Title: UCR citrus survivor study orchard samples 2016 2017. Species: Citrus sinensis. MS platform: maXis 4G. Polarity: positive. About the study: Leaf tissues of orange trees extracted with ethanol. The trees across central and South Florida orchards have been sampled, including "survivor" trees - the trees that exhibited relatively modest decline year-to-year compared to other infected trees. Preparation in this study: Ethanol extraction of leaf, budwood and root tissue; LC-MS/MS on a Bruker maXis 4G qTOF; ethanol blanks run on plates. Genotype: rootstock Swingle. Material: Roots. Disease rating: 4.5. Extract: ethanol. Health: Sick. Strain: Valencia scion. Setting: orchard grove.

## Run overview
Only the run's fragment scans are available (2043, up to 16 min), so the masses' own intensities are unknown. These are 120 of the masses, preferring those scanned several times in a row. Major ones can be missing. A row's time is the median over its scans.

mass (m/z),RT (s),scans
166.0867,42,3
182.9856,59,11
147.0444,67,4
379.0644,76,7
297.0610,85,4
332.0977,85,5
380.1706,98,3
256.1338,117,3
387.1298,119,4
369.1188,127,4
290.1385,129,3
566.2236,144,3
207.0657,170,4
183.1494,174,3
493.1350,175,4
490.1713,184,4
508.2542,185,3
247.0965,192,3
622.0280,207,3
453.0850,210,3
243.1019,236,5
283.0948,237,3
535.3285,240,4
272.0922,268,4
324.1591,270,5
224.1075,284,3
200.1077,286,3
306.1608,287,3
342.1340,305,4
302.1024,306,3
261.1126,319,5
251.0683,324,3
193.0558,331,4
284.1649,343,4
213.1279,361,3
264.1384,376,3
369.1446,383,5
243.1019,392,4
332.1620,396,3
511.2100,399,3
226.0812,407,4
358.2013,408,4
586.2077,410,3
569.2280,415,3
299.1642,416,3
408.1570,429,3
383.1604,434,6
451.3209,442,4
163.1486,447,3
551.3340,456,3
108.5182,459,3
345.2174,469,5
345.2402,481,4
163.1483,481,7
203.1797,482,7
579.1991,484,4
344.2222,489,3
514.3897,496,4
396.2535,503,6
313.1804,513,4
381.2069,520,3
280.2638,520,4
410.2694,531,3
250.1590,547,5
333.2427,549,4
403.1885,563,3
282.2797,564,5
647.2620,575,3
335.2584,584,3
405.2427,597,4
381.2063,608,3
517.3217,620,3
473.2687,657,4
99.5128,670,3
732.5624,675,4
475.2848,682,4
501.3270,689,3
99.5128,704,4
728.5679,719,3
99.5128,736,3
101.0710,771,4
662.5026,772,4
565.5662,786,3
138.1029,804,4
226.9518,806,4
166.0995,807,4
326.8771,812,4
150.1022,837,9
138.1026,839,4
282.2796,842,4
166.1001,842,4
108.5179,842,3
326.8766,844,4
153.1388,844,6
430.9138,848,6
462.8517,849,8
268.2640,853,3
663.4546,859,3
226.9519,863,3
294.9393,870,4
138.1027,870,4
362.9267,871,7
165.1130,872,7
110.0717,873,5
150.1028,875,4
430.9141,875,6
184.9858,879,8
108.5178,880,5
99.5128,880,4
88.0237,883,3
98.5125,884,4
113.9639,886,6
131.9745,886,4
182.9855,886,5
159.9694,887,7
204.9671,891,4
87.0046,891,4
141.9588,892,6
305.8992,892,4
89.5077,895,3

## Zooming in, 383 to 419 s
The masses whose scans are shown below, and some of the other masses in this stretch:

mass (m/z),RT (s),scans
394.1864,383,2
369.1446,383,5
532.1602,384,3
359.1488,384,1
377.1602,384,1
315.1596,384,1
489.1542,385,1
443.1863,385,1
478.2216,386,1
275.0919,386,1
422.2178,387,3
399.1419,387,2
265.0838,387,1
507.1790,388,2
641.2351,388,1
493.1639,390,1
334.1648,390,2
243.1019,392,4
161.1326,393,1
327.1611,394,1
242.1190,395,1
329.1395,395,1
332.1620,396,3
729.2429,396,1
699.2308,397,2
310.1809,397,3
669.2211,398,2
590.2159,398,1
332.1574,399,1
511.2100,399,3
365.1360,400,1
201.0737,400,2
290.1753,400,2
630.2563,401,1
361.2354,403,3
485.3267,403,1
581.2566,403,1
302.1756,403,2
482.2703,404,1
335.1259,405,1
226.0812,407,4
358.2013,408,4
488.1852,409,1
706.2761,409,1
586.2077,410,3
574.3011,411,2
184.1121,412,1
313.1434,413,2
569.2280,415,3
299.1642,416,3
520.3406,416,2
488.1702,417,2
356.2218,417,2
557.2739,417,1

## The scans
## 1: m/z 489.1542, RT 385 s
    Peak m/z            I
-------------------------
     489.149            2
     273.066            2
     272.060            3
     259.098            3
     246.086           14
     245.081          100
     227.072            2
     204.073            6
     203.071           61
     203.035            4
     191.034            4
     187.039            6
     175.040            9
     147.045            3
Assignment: The ion is C28H25O8+. Likely class: Coumarins and derivatives.
Peak assignments: 187.039 = C11H7O3+; 203.035 = C11H7O4+; 203.071 = C12H11O3+; 245.081 = C14H13O4+; 489.149 = C28H25O8+ precursor

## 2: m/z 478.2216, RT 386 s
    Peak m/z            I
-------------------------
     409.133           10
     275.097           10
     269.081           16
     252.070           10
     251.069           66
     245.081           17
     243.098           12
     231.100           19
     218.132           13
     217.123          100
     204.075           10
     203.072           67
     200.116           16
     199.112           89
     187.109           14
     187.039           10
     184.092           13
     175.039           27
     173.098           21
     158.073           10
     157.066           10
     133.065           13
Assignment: Tentative composition C28H32NO6+.
Peak assignments: 133.065 = C9H9O+; 157.066 = C11H9O+; 175.039 = C10H7O3+; 187.039 = C11H7O3+; 199.112 = C14H15O+; 217.123 = C14H17O2+; 231.100 = C14H15O3+; 245.081 = C14H13O4+; 251.069 = C16H11O3+; 269.081 = C16H13O4+

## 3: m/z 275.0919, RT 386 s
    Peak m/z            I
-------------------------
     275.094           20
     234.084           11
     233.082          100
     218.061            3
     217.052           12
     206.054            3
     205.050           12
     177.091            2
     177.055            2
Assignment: Likely formula C15H14O5 ([M+H]+, ion C15H15O5+). A better scan would help confirm this.
Peak assignments: 205.050 = C11H9O4+ (C4H6O lost); 233.082 = C13H13O4+ (C2H2O lost); 275.094 = C15H15O5+ precursor

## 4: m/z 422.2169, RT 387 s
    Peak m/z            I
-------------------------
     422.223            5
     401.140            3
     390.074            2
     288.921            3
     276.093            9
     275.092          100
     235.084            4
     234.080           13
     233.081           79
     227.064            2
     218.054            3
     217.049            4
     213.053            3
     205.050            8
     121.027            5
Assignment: Tentative composition C22H32NO7+.
Peak assignments: 121.027 = C7H5O2+; 205.050 = C11H9O4+; 217.049 = C12H9O4+; 233.081 = C13H13O4+; 275.092 = C15H15O5+

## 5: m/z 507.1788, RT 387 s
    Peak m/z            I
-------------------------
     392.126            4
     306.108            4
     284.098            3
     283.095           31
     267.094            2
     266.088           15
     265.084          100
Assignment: Tentative composition C30H28NaO6+.

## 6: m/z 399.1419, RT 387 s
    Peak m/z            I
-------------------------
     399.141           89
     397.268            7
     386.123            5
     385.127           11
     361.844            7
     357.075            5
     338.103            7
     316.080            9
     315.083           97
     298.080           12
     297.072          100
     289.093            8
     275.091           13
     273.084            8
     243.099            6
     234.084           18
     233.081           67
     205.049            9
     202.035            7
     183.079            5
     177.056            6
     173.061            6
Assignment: Likely formula C20H24O7 ([M+Na]+, ion C20H24NaO7+). Likely class: Coumarins and derivatives.
Peak assignments: 173.061 = C11H9O2+; 177.056 = C10H9O3+; 205.049 = C11H9O4+; 233.081 = C13H13O4+; 297.072 = C15H14NaO5+; 385.127 = C19H22NaO7+ (CH2 lost); 399.141 = C20H24NaO7+ precursor

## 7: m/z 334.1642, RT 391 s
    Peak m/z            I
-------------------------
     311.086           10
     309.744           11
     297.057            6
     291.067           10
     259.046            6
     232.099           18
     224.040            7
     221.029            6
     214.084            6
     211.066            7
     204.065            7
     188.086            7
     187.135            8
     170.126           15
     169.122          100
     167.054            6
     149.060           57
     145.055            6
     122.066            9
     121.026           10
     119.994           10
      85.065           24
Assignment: Tentative composition C18H24NO5+.
Peak assignments: 85.065 = C5H9O+; 149.060 = C9H9O2+; 169.122 = C10H17O2+; 204.065 = C11H10NO3+; 232.099 = C13H14NO3+

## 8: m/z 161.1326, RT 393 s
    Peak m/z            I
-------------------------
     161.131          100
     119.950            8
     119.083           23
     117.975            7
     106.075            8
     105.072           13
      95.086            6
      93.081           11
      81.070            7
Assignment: The ion is C12H17+. A better scan would help confirm this.

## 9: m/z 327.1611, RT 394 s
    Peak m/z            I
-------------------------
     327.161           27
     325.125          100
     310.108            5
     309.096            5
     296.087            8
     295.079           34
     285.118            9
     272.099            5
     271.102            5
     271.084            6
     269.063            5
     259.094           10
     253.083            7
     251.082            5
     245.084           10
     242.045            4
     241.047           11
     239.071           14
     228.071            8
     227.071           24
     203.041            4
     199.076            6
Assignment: Tentative composition C20H23O4+. A better scan would help confirm this. Some main peaks are unassigned, so the spectrum may be mixed.

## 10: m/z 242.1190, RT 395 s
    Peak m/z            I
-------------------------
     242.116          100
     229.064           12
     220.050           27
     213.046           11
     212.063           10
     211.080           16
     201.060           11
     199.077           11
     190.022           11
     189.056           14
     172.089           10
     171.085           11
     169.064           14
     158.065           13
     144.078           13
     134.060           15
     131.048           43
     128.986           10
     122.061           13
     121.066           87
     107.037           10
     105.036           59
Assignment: Tentative composition C15H16NO2+. A better scan would help confirm this. Some main peaks are unassigned, so the spectrum may be mixed.

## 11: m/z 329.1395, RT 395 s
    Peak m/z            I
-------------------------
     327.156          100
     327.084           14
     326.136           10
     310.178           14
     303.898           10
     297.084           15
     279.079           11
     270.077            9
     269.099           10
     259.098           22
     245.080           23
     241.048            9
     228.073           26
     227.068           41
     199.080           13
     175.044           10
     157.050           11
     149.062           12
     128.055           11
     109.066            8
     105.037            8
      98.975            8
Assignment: Tentative composition C19H21O5+. A better scan would help confirm this. Some main peaks are unassigned, so the spectrum may be mixed.

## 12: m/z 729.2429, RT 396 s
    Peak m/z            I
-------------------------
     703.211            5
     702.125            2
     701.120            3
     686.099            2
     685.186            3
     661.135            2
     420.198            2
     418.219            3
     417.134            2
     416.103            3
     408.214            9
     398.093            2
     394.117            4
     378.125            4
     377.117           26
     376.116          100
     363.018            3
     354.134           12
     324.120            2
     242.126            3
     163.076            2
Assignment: The ion is C40H38N2NaO10+.

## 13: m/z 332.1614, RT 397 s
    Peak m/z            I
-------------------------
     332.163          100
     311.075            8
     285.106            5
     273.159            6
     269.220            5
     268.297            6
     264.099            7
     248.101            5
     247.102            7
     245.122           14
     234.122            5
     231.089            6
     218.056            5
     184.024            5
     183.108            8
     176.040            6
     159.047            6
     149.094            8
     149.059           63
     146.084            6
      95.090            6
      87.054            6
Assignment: Likely Hortiamide, CC(C)=CCOc1ccc(CCNC(=O)c2ccccc2)cc1 (C20H23NO2, [M+Na]+). Likely class: Benzene and substituted derivatives. Another ion of the same compound would help confirm this.
Peak assignments: 149.059 = C9H9O2+; 149.094 = C8H14NaO+; 218.056 = C13H9NNaO+; 264.099 = C15H15NNaO2+ (C5H8 lost); 332.163 = C20H23NNaO2+ precursor

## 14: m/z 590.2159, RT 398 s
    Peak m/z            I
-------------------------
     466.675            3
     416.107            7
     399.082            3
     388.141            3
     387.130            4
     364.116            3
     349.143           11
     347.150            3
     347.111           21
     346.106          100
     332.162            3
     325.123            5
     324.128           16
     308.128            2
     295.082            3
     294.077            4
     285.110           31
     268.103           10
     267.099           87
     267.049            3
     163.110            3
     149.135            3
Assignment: Tentative composition C34H33NNaO7+.
Peak assignments: 416.107 = C22H19NNaO6+

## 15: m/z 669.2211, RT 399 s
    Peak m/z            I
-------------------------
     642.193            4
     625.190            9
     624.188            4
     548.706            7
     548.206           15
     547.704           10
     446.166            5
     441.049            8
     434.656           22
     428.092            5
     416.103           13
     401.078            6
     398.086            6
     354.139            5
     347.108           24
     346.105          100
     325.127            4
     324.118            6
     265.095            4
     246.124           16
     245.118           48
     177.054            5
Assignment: The ion is C38H34N2NaO8+. A better scan would help confirm this.
Peak assignments: 177.054 = C10H9O3+; 245.118 = C15H17O3+; 246.124 = C16H17NNa+; 416.103 = C29H15NNaO+; 625.190 = C36H30N2NaO7+ (C2H4O lost)

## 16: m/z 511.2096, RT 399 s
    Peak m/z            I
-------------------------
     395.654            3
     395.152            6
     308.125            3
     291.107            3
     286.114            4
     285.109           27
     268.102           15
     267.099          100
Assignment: Tentative composition C30H32NaO6+.
Peak assignments: 395.152 = C23H23O6+

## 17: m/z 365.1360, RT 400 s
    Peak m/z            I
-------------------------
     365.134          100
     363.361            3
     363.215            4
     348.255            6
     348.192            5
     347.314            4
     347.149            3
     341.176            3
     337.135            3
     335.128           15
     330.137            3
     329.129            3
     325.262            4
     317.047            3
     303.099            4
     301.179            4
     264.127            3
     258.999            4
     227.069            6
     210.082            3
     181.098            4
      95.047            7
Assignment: Tentative composition C20H22NaO5+. Another ion of the same compound would help confirm this.

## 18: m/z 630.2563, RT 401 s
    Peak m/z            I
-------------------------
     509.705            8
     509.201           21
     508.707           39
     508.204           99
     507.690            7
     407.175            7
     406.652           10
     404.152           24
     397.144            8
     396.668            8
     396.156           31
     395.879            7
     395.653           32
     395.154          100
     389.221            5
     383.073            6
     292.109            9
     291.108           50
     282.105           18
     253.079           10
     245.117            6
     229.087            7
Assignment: Tentative formulas, best first: C32H40NO12+ 0.10.

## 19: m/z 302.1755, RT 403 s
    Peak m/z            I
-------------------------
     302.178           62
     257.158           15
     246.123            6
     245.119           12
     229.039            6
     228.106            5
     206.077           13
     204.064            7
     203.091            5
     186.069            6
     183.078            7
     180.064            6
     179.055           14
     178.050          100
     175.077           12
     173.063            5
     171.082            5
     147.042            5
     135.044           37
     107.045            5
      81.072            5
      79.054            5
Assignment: Tentative composition C18H24NO3+.
Peak assignments: 79.054 = C6H7+; 135.044 = C8H7O2+; 178.050 = C9H8NO3+; 180.064 = C9H10NO3+; 204.064 = C11H10NO3+ (C7H14 lost); 302.178 = C18H24NO3+ precursor

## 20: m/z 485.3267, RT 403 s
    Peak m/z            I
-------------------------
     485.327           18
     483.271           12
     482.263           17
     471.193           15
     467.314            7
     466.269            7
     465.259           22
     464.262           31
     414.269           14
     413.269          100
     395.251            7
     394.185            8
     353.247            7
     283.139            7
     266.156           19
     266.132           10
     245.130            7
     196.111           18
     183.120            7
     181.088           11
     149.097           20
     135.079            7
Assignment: The ion is C30H45O5+.

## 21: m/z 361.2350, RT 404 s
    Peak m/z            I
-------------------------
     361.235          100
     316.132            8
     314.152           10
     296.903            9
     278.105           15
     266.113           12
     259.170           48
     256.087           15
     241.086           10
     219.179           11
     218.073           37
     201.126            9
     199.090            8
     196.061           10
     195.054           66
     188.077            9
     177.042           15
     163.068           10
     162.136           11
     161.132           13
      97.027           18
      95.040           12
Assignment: Tentative composition C20H34NaO4+. A better scan would help confirm this. Some main peaks are unassigned, so the spectrum may be mixed.

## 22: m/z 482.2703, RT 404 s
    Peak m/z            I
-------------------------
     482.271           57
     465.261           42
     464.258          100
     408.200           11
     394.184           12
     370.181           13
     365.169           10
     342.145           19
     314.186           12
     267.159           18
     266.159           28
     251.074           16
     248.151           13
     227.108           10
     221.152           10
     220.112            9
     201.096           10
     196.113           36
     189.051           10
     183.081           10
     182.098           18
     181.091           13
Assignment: Neutral losses: H2O to 464.258. Tentative formulas, best first: C24H40N3O5S+ 0.11.

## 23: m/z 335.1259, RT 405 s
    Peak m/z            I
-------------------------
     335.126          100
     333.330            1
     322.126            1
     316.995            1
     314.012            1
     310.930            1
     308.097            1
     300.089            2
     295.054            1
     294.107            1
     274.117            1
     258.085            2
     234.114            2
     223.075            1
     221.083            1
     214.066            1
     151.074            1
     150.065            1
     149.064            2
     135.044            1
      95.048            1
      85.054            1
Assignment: The ion is C19H20NaO4+. Another ion of the same compound would help confirm this.

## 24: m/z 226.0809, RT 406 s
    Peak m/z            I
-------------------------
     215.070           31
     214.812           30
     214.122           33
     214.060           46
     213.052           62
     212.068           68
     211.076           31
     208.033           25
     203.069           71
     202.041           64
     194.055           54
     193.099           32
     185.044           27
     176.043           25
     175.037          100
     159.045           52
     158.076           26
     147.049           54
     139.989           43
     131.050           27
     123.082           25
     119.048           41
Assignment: Neutral losses: CH4O to 194.055.

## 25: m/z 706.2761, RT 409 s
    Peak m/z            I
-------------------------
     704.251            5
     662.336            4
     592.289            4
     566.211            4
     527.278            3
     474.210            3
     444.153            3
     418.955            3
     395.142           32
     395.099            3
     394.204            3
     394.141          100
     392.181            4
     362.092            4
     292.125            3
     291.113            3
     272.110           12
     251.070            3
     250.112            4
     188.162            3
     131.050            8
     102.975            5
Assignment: No annotation.

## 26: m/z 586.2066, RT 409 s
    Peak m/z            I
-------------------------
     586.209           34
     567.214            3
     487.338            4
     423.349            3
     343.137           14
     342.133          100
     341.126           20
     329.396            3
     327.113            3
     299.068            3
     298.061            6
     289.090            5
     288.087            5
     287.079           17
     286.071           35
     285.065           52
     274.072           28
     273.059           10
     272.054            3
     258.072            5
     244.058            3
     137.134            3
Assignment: Likely formula C33H31NO9 ([M+H]+, ion C33H32NO9+). Likely class: Quinolines and derivatives.
Peak assignments: 273.059 = C11H13O8+; 274.072 = C14H12NO5+; 286.071 = C15H12NO5+; 288.087 = C15H14NO5+; 289.090 = C12H17O8+; 342.133 = C19H20NO5+; 586.209 = C33H32NO9+ precursor

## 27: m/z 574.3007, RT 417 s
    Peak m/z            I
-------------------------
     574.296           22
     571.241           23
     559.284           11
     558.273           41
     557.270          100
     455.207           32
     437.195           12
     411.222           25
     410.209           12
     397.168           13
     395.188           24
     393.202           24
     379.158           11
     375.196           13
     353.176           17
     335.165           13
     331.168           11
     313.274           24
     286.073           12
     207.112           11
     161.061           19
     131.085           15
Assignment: Neutral losses: NH3 to 557.270.

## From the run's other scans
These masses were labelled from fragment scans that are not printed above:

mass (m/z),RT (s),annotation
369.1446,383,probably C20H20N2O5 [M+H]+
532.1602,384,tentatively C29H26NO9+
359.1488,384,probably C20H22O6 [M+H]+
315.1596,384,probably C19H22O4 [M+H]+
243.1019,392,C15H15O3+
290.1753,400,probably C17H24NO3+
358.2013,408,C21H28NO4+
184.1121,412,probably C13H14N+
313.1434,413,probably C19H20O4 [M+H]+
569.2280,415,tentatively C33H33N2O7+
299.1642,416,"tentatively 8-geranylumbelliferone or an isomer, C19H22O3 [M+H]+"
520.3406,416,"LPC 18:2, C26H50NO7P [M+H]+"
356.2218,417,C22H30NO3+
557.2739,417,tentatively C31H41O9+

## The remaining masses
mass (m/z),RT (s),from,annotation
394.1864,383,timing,probably [M+NH4]+ of the molecule that gives 399.1419 (C20H24O7)
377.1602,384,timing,probably [M+H]+ of the molecule that gives 399.1419 (C20H24O7)
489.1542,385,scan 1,C28H25O8+
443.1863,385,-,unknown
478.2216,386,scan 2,tentatively C28H32NO6+
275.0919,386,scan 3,probably C15H14O5 [M+H]+
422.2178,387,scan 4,tentatively C22H32NO7+
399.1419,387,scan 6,probably C20H24O7 [M+Na]+
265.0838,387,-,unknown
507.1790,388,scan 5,tentatively C30H28NaO6+
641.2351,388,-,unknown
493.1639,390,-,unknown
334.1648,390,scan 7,tentatively C18H24NO5+
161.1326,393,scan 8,probably C12H17+
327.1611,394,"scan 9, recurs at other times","tentatively C20H23O4+ (the spectrum may be mixed) (perhaps background, or a peak's tail)"
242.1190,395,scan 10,tentatively C15H16NO2+ (the spectrum may be mixed)
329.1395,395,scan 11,tentatively C19H21O5+ (the spectrum may be mixed)
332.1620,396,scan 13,"likely Hortiamide, C20H23NO2 [M+Na]+"
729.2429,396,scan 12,C40H38N2NaO10+
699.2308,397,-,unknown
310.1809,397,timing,probably [M+H]+ of the molecule that gives 332.1620 (likely Hortiamide)
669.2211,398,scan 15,probably C38H34N2NaO8+
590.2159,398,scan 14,tentatively C34H33NNaO7+
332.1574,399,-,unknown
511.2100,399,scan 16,tentatively C30H32NaO6+
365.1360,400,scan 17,tentatively C20H22NaO5+
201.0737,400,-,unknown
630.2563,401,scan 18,unknown
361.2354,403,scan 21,tentatively C20H34NaO4+ (the spectrum may be mixed)
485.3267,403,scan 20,probably C30H45O5+
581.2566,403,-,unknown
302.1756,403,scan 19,tentatively C18H24NO3+
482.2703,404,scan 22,unknown
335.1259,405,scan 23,probably C19H20NaO4+
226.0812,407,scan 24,unknown
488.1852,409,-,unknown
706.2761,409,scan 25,unknown
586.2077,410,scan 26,probably C33H31NO9 [M+H]+
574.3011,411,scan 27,unknown
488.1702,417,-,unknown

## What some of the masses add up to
- At 387 s, 3 masses probably come from one molecule, C20H24O7: 399.1419 [M+Na]+, 377.1602 [M+H]+ and 394.1864 [M+NH4]+.
- At 396 s, 2 masses probably come from one molecule, likely Hortiamide (C20H23NO2): 332.1620 [M+Na]+ and 310.1809 [M+H]+.